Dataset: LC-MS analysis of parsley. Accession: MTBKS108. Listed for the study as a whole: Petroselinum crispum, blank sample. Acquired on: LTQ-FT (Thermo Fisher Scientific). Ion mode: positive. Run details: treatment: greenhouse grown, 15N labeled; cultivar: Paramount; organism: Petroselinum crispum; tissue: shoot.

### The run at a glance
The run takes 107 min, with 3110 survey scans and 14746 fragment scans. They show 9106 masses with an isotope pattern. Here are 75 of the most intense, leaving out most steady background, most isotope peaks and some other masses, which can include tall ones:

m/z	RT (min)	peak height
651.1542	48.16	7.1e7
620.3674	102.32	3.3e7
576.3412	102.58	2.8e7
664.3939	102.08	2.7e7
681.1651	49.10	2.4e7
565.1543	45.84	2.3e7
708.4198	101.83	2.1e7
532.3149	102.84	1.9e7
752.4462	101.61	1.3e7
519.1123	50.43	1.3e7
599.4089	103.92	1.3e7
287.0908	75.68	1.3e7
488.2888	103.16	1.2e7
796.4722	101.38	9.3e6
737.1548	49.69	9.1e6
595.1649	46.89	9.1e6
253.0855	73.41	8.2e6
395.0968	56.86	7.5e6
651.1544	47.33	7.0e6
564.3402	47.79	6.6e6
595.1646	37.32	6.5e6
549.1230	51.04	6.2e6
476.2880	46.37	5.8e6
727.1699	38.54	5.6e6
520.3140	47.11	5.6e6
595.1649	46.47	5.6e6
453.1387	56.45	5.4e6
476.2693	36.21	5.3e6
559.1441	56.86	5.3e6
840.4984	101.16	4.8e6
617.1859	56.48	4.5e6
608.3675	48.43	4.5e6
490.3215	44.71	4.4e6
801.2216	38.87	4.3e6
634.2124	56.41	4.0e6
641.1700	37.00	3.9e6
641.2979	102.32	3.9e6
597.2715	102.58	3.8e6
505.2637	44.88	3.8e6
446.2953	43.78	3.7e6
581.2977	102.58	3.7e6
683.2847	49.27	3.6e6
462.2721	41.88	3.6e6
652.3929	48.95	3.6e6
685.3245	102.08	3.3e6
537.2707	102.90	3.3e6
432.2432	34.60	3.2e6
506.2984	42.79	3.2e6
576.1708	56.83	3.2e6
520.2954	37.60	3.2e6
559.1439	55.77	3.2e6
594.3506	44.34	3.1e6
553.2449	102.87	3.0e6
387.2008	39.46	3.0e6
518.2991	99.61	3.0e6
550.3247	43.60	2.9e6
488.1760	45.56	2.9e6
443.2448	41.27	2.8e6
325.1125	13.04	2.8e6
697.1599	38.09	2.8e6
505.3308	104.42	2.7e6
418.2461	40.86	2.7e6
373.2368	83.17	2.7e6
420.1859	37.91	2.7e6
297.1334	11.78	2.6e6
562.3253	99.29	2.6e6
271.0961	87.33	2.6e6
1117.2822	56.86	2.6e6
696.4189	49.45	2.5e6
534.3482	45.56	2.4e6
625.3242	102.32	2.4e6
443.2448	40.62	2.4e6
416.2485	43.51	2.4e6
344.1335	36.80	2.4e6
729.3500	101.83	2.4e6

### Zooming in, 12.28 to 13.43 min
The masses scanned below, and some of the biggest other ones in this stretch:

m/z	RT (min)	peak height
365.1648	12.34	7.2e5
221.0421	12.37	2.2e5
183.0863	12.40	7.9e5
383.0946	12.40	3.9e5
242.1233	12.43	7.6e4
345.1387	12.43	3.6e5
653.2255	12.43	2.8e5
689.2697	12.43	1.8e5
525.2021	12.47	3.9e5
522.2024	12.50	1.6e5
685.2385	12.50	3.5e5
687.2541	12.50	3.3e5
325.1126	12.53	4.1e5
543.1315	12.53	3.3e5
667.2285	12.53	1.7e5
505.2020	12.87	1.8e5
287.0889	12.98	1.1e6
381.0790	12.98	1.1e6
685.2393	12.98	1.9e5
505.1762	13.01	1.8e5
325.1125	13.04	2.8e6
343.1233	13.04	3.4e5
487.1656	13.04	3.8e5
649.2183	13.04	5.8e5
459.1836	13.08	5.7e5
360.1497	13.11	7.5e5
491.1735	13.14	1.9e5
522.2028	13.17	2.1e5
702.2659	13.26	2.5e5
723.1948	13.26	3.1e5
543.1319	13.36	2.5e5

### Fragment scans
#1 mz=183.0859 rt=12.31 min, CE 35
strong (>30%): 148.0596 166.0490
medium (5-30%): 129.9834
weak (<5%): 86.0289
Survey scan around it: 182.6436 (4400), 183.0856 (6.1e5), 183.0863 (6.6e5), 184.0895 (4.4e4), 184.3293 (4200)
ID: Ion formula C6H15O6+; adduct and structure open. This scan alone may not settle the call. Much of the strong signal is not assigned to this ion. The spectrum may be mixed.

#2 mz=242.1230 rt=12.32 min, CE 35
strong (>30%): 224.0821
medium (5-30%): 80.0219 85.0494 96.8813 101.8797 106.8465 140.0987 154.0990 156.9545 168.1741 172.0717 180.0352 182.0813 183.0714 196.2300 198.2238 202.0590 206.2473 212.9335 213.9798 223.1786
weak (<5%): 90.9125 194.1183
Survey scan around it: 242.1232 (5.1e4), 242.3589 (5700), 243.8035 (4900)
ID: Unknown.

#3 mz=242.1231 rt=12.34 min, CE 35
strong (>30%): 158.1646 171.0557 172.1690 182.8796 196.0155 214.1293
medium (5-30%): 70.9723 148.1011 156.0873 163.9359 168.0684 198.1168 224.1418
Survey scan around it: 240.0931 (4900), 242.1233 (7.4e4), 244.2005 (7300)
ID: Losses from the precursor: CO to 214.1293.

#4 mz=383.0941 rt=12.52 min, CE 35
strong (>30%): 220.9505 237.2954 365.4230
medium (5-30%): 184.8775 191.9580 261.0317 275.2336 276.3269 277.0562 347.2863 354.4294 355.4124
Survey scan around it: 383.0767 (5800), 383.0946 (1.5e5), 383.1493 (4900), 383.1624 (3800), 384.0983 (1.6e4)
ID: Ion formula probably C12H24KO11+. Another ion of the same compound would help confirm this. Much of the strong signal is not assigned to this ion.

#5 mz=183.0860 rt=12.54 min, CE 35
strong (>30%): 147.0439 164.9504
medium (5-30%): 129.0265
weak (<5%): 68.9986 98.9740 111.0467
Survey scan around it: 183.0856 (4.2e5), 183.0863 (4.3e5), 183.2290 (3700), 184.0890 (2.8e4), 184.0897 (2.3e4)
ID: Ion formula probably C6H15O6+. Much of the strong signal is not assigned to this ion. The spectrum may be mixed.

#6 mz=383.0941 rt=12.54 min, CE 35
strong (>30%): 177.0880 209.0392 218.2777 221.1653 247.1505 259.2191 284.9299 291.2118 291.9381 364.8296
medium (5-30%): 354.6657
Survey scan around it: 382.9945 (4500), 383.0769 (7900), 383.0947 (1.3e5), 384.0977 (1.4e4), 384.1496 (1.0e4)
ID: Ion formula probably C12H24KO11+. Another ion of the same compound would help confirm this. Much of the strong signal is not assigned to this ion.

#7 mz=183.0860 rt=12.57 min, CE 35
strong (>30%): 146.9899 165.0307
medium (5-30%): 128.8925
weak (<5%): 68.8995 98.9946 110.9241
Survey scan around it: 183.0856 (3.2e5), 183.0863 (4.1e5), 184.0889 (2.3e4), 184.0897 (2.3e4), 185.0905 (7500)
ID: Ion formula probably C6H15O6+. Much of the strong signal is not assigned to this ion.

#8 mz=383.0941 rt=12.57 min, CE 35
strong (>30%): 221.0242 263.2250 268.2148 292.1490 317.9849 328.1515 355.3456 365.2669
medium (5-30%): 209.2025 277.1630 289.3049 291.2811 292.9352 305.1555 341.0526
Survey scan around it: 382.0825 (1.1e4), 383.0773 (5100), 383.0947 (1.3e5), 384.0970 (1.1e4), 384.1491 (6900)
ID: Ion formula probably C12H24KO11+. Another ion of the same compound would help confirm this. Much of the strong signal is not assigned to this ion.

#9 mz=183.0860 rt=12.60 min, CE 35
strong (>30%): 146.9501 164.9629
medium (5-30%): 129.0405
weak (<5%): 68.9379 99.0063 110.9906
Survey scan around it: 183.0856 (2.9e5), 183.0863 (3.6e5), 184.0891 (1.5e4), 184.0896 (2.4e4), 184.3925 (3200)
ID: Ion formula C6H15O6+; adduct and structure open. This scan alone may not settle the call. Much of the strong signal is not assigned to this ion.

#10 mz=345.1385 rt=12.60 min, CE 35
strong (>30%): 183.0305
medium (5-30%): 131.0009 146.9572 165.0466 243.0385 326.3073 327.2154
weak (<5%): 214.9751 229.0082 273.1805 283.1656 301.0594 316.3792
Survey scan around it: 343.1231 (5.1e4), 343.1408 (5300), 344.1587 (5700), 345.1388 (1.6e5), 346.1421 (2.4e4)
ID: Elutes with scan 4, and together they fit one molecule, C12H24O11, as [M+K]+ there and [M+H]+ here. The ion is then C12H25O11+.

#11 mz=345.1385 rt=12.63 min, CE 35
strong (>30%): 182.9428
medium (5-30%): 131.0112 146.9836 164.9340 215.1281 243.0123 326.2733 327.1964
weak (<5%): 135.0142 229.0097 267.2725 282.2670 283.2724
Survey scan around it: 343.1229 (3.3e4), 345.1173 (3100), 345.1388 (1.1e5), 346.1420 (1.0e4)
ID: Elutes with scan 4, and together they fit one molecule, C12H24O11, as [M+K]+ there and [M+H]+ here. So this ion is probably C12H25O11+.

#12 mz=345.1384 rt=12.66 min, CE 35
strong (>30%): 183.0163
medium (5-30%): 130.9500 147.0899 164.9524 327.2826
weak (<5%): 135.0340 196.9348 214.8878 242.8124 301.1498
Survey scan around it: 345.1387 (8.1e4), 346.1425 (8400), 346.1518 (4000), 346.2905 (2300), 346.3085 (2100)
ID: Appears at about the same time as scan 4, and the two masses fit one molecule, C12H24O11, as [M+K]+ there and [M+H]+ here. The ion is then C12H25O11+.

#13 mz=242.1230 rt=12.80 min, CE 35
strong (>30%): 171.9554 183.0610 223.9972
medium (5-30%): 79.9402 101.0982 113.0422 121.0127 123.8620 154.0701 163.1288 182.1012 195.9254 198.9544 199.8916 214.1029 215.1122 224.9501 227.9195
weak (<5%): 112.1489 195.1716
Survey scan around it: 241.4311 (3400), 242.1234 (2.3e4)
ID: Losses from the precursor: HCN to 215.1122, C2H4O2 to 182.1012.

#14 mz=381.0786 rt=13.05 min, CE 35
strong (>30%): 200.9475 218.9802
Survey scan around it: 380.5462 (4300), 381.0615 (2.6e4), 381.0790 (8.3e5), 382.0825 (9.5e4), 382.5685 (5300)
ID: Reads as inorganic or metal-containing ion.

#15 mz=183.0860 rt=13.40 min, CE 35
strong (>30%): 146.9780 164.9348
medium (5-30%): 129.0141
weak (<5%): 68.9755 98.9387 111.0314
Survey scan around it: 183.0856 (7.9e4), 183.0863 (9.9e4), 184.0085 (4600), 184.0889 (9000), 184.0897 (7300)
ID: Ion formula probably C6H15O6+. Much of the strong signal is not assigned to this ion.

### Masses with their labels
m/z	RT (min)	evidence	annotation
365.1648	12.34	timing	probably [2M+H]+ of the molecule that gives 183.0863 (C6H14O6)
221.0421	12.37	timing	probably [M+K]+ of the molecule that gives 183.0863 (C6H14O6)
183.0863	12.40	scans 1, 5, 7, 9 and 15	probably C6H15O6+ (the spectrum may be mixed), which with 221.0421 and 365.1648 fits [M+H]+ of C6H14O6
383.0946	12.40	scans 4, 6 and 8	tentatively C12H24KO11+ (the spectrum may be mixed), which with 345.1387 and 689.2697 fits [M+K]+ of C12H24O11
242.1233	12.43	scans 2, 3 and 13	no label
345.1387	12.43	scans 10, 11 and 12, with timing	probably [M+H]+ of the molecule that gives 383.0946 (tentatively C12H24O11)
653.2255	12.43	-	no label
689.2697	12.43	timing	probably [2M+H]+ of the molecule that gives 383.0946 (tentatively C12H24O11)
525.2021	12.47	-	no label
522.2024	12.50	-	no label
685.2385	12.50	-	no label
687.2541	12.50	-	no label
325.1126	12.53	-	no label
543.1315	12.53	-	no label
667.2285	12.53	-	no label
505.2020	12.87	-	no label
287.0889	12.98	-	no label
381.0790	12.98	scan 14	probably an inorganic or metal-containing ion
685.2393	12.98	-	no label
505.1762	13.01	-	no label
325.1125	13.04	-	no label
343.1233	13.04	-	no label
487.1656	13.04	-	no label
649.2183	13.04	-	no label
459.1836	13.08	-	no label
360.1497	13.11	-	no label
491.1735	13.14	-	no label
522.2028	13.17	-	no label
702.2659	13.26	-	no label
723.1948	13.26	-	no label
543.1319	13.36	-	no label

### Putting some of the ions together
- At 12.40 min, 3 masses probably come from one molecule, C6H14O6: 183.0863 [M+H]+, 221.0421 [M+K]+ and 365.1648 [2M+H]+.
- At 12.40 min, 3 masses probably come from one molecule, C12H24O11: 383.0946 [M+K]+, 345.1387 [M+H]+ and 689.2697 [2M+H]+.